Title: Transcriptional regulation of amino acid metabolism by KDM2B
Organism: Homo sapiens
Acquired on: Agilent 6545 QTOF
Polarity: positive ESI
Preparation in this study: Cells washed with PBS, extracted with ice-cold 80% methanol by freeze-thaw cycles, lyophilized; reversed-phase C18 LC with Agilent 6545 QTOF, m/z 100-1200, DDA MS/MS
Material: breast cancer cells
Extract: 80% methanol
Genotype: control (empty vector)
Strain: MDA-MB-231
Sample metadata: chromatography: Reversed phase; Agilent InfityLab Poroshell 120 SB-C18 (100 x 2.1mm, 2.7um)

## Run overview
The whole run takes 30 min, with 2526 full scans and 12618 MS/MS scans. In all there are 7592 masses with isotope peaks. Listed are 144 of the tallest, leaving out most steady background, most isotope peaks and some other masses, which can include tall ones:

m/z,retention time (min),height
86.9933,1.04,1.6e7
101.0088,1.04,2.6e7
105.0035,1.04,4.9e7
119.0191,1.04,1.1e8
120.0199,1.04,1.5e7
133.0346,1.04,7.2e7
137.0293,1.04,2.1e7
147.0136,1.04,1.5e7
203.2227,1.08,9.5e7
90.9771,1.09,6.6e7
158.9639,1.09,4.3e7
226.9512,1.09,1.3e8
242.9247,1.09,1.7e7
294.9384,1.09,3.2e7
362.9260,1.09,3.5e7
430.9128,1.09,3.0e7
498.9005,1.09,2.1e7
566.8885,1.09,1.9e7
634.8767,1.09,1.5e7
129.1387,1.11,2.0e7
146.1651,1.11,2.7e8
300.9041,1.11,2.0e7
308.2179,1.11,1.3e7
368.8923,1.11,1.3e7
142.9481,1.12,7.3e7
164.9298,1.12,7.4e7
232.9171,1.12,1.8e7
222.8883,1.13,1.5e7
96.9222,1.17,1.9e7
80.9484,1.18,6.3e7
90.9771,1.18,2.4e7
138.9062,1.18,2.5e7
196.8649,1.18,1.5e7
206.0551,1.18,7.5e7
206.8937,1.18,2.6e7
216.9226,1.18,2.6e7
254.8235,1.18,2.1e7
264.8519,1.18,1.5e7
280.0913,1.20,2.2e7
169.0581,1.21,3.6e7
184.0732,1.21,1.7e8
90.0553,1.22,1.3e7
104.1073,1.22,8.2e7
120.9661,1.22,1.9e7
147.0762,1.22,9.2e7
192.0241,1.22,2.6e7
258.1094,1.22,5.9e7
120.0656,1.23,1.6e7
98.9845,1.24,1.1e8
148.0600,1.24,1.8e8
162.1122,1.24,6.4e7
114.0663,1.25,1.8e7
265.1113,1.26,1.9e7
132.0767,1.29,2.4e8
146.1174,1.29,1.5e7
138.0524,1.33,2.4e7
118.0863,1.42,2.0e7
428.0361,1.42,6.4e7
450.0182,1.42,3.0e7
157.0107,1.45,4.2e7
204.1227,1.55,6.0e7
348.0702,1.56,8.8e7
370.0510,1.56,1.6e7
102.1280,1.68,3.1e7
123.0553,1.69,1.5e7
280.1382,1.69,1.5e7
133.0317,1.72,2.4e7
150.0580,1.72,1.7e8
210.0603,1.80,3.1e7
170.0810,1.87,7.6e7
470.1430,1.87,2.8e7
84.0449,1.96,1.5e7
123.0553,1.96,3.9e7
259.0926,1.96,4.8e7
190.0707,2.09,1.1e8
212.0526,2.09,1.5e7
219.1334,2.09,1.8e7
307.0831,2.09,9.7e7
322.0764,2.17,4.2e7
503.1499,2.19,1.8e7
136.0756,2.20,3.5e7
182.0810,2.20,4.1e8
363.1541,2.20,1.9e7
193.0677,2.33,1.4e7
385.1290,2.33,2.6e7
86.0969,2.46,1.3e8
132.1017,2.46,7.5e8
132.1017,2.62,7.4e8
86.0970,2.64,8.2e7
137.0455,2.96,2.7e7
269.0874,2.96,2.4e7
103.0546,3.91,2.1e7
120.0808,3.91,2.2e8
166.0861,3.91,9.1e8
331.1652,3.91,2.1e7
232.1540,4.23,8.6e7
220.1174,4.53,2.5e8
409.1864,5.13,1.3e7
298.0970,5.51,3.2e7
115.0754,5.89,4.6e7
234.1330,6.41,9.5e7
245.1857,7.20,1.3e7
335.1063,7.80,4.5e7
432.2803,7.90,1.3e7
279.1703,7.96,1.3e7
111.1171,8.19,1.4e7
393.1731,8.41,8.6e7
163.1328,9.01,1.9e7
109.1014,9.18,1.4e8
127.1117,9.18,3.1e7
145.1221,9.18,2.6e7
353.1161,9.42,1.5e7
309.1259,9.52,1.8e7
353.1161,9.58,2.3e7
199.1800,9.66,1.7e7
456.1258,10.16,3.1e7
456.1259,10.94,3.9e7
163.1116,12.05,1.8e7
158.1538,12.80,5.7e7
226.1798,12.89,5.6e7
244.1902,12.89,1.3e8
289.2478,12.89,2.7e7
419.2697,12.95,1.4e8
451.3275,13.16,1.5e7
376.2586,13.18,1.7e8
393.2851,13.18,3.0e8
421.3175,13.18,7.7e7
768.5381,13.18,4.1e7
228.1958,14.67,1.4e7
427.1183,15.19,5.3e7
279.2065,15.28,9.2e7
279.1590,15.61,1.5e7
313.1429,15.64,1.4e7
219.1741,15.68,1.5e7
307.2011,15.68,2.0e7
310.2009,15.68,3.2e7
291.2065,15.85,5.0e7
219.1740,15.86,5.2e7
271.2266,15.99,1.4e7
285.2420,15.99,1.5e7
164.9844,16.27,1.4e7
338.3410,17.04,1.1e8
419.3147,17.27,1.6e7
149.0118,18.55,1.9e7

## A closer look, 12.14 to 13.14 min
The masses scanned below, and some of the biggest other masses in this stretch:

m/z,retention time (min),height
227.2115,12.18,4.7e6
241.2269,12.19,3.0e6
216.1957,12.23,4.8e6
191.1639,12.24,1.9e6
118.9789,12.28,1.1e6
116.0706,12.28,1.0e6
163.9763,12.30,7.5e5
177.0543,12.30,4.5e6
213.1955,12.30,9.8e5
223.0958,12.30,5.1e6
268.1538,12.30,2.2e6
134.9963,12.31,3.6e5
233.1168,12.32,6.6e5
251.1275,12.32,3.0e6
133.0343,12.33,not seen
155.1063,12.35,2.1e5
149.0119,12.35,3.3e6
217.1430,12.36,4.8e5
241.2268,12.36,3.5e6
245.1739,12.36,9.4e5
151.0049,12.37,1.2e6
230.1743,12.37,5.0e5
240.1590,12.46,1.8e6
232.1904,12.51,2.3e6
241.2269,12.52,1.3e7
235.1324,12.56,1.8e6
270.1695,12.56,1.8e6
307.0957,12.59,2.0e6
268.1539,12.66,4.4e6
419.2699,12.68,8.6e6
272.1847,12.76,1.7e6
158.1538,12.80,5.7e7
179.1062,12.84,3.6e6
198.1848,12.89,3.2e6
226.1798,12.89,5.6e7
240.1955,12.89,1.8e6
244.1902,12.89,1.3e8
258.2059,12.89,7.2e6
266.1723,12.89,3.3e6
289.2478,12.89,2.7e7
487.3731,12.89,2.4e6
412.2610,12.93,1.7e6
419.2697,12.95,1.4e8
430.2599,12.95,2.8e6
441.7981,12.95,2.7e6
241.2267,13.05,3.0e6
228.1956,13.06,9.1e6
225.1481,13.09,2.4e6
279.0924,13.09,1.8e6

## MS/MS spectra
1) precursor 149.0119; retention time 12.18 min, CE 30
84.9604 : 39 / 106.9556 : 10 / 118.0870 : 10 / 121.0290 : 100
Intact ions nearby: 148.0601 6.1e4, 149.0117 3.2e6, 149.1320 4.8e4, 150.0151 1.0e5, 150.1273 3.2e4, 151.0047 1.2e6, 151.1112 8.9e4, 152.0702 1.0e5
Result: Likely inorganic or metal-containing ion. A better scan would help confirm this. Estimated probability 0.78.

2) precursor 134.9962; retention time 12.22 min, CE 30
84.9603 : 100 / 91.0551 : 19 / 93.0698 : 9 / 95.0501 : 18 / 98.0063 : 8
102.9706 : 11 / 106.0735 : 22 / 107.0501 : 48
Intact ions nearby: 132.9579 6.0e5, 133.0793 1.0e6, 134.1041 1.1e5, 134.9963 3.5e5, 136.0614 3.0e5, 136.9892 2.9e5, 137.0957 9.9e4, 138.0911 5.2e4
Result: Precursor loses CH4O to 102.9706. No confident formula. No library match.

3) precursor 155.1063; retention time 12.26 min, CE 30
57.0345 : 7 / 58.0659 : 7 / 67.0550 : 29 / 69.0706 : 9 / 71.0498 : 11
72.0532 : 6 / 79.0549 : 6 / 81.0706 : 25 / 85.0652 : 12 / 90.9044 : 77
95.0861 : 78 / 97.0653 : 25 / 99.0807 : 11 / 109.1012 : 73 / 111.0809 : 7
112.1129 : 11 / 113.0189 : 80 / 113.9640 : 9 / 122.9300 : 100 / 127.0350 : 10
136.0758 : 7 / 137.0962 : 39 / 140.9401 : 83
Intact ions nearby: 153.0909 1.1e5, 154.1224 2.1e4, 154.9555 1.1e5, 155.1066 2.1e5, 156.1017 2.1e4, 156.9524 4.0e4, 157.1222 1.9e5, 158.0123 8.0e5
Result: C9H15O2+; most likely C9H14O2 as [M+H]+. No structure assigned.

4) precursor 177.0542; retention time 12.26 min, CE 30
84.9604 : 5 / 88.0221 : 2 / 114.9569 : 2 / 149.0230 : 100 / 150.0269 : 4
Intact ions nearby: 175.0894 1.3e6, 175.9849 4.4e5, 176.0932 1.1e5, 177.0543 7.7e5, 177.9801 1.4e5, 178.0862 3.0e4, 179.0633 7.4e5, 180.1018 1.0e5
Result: Ion formula C10H9O3+; adduct and structure open. May be an in-source fragment. Estimated probability 0.95.
Annotated peaks:
149.0230 C8H5O3+ loss of C2H4

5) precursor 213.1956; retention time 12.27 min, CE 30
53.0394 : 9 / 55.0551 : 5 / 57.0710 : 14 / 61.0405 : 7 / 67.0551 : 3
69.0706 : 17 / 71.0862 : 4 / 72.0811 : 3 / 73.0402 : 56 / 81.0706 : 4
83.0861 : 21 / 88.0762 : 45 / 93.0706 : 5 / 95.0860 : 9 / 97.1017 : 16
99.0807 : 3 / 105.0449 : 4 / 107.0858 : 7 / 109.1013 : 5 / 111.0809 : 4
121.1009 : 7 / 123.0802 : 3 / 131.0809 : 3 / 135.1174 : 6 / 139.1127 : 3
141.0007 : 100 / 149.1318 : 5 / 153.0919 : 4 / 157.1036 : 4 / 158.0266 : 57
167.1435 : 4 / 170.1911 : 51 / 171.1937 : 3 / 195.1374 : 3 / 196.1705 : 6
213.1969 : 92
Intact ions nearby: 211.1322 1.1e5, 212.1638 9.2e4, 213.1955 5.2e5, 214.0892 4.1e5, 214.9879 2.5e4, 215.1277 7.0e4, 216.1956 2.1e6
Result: C12H25N2O+; most likely C12H24N2O as [M+H]+. No structure assigned. Estimated probability 0.79.
Candidates for C12H24N2O [M+H]+, with the chance of each:
CCCCCCCCC=CCNC(N)=O (in silico) 0.11
5-nonyl-4,5-dihydro-1,3-oxazol-2-amine, CCCCCCCCCC1CN=C(N)O1 0.03
other 0.86
Annotated peaks:
213.1969 C12H25N2O+ precursor
196.1705 C12H22NO+ loss of NH3
170.1911 C11H24N+ loss of HNCO
167.1435 C11H19O+ loss of CH6N2
135.1174 C10H15+
121.1009 C9H13+
111.0809 C7H11O+ loss of C5H14N2
109.1013 C8H13+ loss of C4H12N2O
107.0858 C8H11+
97.1017 C7H13+ loss of C5H12N2O
95.0860 C7H11+ loss of C5H14N2O
93.0706 C7H9+
88.0762 C4H10NO+ loss of C8H15N
83.0861 C6H11+ loss of C6H14N2O
73.0402 C2H5N2O+ loss of C10H20
71.0862 C5H11+ loss of C7H14N2O
69.0706 C5H9+ loss of C7H16N2O
57.0710 C4H9+ loss of C8H16N2O
55.0551 C4H7+ loss of C8H18N2O
53.0394 C4H5+ loss of C8H20N2O

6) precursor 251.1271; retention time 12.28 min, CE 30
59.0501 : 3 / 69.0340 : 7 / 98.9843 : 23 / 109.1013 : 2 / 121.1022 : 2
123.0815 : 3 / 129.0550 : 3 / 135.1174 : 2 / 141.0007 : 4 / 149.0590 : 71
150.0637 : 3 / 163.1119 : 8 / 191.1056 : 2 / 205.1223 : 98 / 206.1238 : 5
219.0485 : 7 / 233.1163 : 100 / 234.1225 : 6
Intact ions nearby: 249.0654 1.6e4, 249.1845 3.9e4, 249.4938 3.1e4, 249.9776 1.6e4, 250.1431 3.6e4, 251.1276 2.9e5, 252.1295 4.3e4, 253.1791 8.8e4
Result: Ion formula C14H19O4+; adduct and structure open. This ion alone may not settle the call.

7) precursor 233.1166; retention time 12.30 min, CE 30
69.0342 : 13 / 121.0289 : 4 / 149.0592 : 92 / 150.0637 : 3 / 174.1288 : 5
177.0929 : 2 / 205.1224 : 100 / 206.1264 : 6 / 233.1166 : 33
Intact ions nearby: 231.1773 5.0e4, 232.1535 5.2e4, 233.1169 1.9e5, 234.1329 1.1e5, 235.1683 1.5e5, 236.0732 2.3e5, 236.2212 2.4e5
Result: Ion formula C14H17O3+; adduct and structure open. This ion alone may not settle the call. Estimated probability 0.93.
Annotated peaks:
233.1166 C14H17O3+ precursor
205.1224 C13H17O2+ loss of CO
69.0342 C4H5O+ loss of C10H12O2

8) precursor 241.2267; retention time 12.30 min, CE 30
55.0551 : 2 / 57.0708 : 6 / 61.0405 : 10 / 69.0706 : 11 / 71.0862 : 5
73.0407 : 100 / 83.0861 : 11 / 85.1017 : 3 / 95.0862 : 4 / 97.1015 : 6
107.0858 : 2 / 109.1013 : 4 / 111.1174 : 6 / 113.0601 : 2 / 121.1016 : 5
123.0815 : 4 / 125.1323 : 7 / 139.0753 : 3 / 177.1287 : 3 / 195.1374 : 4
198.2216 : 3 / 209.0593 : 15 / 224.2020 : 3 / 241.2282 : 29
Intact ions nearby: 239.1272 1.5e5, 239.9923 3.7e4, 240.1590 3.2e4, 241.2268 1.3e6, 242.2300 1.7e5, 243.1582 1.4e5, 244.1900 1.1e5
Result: Tentative composition C14H29N2O+. Estimated probability 0.89.
Annotated peaks:
241.2282 C14H29N2O+ precursor
125.1323 C9H17+ loss of C5H12N2O
123.0815 C8H11O+
121.1016 C9H13+
111.1174 C8H15+ loss of C6H14N2O
109.1013 C8H13+ loss of C6H16N2O
97.1015 C7H13+ loss of C7H16N2O
83.0861 C6H11+ loss of C8H18N2O
73.0407 C2H5N2O+ loss of C12H24
71.0862 C5H11+ loss of C9H18N2O
69.0706 C5H9+ loss of C9H20N2O
57.0708 C4H9+ loss of C10H20N2O

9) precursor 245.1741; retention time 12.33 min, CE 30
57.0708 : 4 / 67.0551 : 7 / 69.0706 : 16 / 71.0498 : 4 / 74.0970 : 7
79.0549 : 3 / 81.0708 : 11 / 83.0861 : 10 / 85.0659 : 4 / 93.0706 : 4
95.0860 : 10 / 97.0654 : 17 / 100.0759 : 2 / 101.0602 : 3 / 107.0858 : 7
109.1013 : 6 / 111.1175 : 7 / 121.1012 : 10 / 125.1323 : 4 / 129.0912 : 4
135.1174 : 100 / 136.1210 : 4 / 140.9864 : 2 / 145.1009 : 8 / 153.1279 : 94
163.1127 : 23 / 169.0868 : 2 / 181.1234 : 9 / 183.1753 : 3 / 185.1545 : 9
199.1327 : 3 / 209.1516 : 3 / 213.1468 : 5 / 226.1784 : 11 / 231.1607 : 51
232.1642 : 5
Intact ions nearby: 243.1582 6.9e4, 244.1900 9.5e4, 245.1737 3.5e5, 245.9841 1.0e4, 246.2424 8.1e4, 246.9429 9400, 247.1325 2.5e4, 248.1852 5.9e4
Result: C13H25O4+; most likely C13H24O4 as [M+H]+. No structure assigned. Estimated probability 0.98. Likely class: Fatty Acyls.
Candidates for C13H24O4 [M+H]+, with the chance of each:
Dimethyl undecanedioate, COC(=O)CCCCCCCCCC(=O)OC 0.14
12-methoxy-12-oxododecanoic acid, COC(=O)CCCCCCCCCCC(=O)O 0.04
other 0.82
Annotated peaks:
231.1607 C12H23O4+ loss of CH2
185.1545 C11H21O2+ loss of C2H4O2
181.1234 C11H17O2+
163.1127 C11H15O+
153.1279 C10H17O+ loss of C3H8O3
145.1009 C11H13+
135.1174 C10H15+
125.1323 C9H17+ loss of C4H8O4
121.1012 C9H13+
111.1175 C8H15+ loss of C5H10O4
109.1013 C8H13+ loss of C5H12O4
107.0858 C8H11+
97.0654 C6H9O+ loss of C7H16O3
95.0860 C7H11+ loss of C6H14O4
93.0706 C7H9+
85.0659 C5H9O+ loss of C8H16O3
83.0861 C6H11+ loss of C7H14O4
81.0708 C6H9+ loss of C7H16O4
71.0498 C4H7O+ loss of C9H18O3
69.0706 C5H9+ loss of C8H16O4
67.0551 C5H7+ loss of C8H18O4
57.0708 C4H9+ loss of C9H16O4

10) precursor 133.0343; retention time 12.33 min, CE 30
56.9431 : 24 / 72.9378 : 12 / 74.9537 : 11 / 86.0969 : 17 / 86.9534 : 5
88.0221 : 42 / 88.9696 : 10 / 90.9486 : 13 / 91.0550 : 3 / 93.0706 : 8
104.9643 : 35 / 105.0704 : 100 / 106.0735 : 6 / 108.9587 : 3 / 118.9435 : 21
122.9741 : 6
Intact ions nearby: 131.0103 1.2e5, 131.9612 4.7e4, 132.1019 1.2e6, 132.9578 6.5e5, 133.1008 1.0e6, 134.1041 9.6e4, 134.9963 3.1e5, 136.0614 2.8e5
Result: No confident formula. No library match.

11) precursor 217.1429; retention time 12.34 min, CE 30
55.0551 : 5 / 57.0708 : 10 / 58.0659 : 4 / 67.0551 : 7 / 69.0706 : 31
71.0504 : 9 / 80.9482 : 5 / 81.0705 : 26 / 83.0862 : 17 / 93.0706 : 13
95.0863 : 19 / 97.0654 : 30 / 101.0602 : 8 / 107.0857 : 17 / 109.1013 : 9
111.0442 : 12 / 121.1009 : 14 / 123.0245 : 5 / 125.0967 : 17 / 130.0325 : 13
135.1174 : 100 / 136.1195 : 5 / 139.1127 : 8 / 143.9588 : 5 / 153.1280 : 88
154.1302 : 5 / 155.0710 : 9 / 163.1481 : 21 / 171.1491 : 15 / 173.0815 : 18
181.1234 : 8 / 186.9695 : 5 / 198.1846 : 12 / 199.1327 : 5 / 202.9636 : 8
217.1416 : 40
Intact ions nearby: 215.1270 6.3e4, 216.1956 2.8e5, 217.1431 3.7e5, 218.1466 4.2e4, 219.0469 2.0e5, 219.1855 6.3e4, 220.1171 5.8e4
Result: Ion formula C11H21O4+; adduct and structure open. Estimated probability 1.00.
Annotated peaks:
217.1416 C11H21O4+ precursor
199.1327 C11H19O3+ loss of H2O
181.1234 C11H17O2+ loss of 2 H2O
173.0815 C8H13O4+ loss of C3H8
155.0710 C8H11O3+
153.1280 C10H17O+ loss of CH2O2 + H2O
139.1127 C9H15O+ loss of C2H6O3
135.1174 C10H15+
125.0967 C8H13O+ loss of C3H8O3
121.1009 C9H13+
111.0442 C6H7O2+
109.1013 C8H13+ loss of C3H8O4
107.0857 C8H11+
101.0602 C5H9O2+ loss of C6H12O2
97.0654 C6H9O+ loss of C5H12O3
95.0863 C7H11+ loss of C4H10O4
93.0706 C7H9+
83.0862 C6H11+ loss of C5H10O4
81.0705 C6H9+ loss of C5H12O4
69.0706 C5H9+ loss of C6H12O4
67.0551 C5H7+ loss of C6H14O4
57.0708 C4H9+ loss of C7H12O4
55.0551 C4H7+ loss of C7H14O4

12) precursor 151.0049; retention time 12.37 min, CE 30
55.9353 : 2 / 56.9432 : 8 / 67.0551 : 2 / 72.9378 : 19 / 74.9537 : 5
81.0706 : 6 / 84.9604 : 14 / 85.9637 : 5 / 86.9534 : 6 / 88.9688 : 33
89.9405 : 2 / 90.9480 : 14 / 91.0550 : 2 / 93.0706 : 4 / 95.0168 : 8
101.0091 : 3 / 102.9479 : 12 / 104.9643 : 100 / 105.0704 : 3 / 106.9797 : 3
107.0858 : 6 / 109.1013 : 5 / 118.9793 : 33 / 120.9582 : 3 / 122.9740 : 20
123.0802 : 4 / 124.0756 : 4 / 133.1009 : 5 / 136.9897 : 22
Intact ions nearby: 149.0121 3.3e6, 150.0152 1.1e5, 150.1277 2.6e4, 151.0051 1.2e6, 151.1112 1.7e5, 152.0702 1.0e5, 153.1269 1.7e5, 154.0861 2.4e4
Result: Likely inorganic or metal-containing ion. Estimated probability 0.80.

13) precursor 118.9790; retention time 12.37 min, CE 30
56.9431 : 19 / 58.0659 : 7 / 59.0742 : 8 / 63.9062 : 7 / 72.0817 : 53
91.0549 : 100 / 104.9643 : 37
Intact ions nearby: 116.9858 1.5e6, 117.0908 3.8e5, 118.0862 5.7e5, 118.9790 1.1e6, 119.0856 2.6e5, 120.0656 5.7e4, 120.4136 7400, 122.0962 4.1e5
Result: Likely inorganic or metal-containing ion. A better scan would help confirm this. Estimated probability 0.78.

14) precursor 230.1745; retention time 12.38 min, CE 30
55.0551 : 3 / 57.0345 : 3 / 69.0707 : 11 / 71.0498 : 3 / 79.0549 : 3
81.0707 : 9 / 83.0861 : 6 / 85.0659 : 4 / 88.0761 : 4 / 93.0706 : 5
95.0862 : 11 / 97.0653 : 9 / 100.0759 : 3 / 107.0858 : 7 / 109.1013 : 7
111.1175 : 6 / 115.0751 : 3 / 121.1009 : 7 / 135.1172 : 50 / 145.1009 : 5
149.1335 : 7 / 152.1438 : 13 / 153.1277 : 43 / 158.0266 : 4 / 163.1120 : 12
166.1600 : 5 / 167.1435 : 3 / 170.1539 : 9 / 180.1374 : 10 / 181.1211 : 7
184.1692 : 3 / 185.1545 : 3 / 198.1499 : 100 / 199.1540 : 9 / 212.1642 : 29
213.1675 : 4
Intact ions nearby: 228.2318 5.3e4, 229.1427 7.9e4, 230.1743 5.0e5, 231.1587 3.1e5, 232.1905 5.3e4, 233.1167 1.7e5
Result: C12H24NO3+; most likely C12H23NO3 as [M+H]+. No structure assigned. Estimated probability 0.96. Likely class: Fatty Acyls.
Annotated peaks:
198.1499 C11H20NO2+ loss of CH4O
170.1539 C10H20NO+ loss of C2H4O2
166.1600 C11H20N+ loss of CH2O2 + H2O
163.1120 C11H15O+
153.1277 C10H17O+ loss of C2H7NO2
152.1438 C10H18N+ loss of C2H6O3
149.1335 C11H17+
145.1009 C11H13+
135.1172 C10H15+
121.1009 C9H13+
111.1175 C8H15+ loss of C4H9NO3
109.1013 C8H13+ loss of C4H11NO3
107.0858 C8H11+
97.0653 C6H9O+ loss of C6H15NO2
95.0862 C7H11+ loss of C5H13NO3
93.0706 C7H9+
88.0761 C4H10NO+ loss of C8H14O2
83.0861 C6H11+ loss of C6H13NO3
81.0707 C6H9+ loss of C6H15NO3
69.0707 C5H9+ loss of C7H15NO3

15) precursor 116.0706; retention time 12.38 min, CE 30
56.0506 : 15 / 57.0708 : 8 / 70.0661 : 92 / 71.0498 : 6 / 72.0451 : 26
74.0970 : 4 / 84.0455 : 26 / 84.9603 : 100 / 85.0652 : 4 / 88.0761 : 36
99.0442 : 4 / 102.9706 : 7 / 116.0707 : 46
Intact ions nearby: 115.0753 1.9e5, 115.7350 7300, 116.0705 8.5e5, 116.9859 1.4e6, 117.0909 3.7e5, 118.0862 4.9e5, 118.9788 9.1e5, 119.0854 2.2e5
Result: C5H10NO2+; most likely C5H9NO2 as [M+H]+. No structure assigned. Estimated probability 0.76.
Annotated peaks:
116.0707 C5H10NO2+ precursor
88.0761 C4H10NO+ loss of CO
84.0455 C4H6NO+ loss of CH4O
72.0451 C3H6NO+ loss of C2H4O
71.0498 C4H7O+ loss of CH3NO
70.0661 C4H8N+ loss of CH2O2
57.0708 C4H9+ loss of CHNO2
56.0506 C3H6N+ loss of C2H4O2

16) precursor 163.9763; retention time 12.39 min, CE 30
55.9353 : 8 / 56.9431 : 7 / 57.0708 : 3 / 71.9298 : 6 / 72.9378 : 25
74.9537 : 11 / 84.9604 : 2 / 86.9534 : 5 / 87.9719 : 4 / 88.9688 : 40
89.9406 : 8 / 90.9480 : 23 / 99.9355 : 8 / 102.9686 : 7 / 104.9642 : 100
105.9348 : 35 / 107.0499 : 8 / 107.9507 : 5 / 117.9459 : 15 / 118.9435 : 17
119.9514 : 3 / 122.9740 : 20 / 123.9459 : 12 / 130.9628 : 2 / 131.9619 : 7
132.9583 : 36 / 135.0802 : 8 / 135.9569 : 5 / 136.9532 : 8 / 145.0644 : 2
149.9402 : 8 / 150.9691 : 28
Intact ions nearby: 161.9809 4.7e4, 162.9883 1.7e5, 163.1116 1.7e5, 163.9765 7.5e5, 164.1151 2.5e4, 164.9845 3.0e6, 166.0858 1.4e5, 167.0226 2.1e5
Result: Likely inorganic or metal-containing ion. Estimated probability 0.80.

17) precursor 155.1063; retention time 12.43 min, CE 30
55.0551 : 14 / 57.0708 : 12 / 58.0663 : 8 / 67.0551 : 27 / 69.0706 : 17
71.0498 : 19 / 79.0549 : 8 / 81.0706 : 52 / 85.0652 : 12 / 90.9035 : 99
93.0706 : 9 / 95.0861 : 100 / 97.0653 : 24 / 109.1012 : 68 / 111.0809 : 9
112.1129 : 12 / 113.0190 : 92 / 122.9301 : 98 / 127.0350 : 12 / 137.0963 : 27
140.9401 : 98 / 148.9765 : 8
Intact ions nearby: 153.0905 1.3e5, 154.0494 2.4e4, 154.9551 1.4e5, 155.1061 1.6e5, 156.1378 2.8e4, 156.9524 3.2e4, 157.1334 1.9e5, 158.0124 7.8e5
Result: C9H15O2+; most likely C9H14O2 as [M+H]+. No structure assigned.

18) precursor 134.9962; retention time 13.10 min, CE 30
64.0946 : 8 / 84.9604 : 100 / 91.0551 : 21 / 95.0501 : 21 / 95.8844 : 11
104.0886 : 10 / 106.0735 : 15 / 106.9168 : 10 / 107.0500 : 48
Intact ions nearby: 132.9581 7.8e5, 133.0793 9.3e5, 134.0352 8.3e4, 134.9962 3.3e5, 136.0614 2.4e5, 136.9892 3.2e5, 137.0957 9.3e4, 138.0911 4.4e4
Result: No confident formula. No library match.

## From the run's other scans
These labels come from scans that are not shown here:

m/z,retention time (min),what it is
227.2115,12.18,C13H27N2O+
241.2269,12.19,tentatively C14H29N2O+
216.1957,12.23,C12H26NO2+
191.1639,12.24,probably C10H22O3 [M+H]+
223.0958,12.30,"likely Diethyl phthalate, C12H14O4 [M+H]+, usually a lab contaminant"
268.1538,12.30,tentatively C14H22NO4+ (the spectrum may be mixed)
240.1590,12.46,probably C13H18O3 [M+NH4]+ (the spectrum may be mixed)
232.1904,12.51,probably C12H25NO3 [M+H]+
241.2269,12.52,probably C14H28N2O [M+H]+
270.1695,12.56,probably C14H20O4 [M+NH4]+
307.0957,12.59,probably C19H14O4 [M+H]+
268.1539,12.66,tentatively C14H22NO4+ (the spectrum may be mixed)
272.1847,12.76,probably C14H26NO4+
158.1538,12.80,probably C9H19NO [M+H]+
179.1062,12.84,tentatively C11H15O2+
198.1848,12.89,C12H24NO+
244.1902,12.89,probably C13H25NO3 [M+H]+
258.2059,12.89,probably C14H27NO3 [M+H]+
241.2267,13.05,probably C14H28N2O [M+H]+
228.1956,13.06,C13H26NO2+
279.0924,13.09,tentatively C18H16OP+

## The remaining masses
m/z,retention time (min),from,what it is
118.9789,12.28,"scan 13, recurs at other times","probably an inorganic or metal-containing ion (perhaps background, or a peak's tail)"
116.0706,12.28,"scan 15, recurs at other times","probably C5H9NO2 [M+H]+ (perhaps background, or a peak's tail)"
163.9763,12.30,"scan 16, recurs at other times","probably an inorganic or metal-containing ion (perhaps background, or a peak's tail)"
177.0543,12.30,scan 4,probably C10H9O3+
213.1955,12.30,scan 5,probably C12H24N2O [M+H]+
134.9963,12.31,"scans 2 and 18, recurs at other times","no label (perhaps background, or a peak's tail)"
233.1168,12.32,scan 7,probably C14H17O3+
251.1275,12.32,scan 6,probably C14H19O4+
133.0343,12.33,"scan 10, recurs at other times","no label (perhaps background, or a peak's tail)"
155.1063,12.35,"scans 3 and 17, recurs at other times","probably C9H14O2 [M+H]+ (perhaps background, or a peak's tail)"
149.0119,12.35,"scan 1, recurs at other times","probably an inorganic or metal-containing ion (perhaps background, or a peak's tail)"
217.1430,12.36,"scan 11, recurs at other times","C11H21O4+ (perhaps background, or a peak's tail)"
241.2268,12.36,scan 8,tentatively C14H29N2O+
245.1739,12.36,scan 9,probably C13H24O4 [M+H]+
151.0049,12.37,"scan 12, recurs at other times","probably an inorganic or metal-containing ion (perhaps background, or a peak's tail)"
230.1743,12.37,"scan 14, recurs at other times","probably C12H23NO3 [M+H]+ (perhaps background, or a peak's tail)"
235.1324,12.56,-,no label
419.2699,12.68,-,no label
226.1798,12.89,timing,probably [M+H-H2O]+ of the molecule that gives 244.1902 (C13H25NO3)
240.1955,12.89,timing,probably [M+H-H2O]+ of the molecule that gives 258.2059 (C14H27NO3)
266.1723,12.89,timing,probably [M+Na]+ of the molecule that gives 244.1902 (C13H25NO3)
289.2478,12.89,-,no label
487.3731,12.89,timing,probably [2M+H]+ of the molecule that gives 244.1902 (C13H25NO3)
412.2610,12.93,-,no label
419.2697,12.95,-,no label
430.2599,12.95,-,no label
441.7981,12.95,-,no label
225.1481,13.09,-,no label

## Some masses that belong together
- At 12.89 min, 4 masses probably come from one molecule, C13H25NO3: 244.1902 [M+H]+, 266.1723 [M+Na]+, 226.1798 [M+H-H2O]+ and 487.3731 [2M+H]+.
- At 12.89 min, 2 masses probably come from one molecule, C14H27NO3: 258.2059 [M+H]+ and 240.1955 [M+H-H2O]+.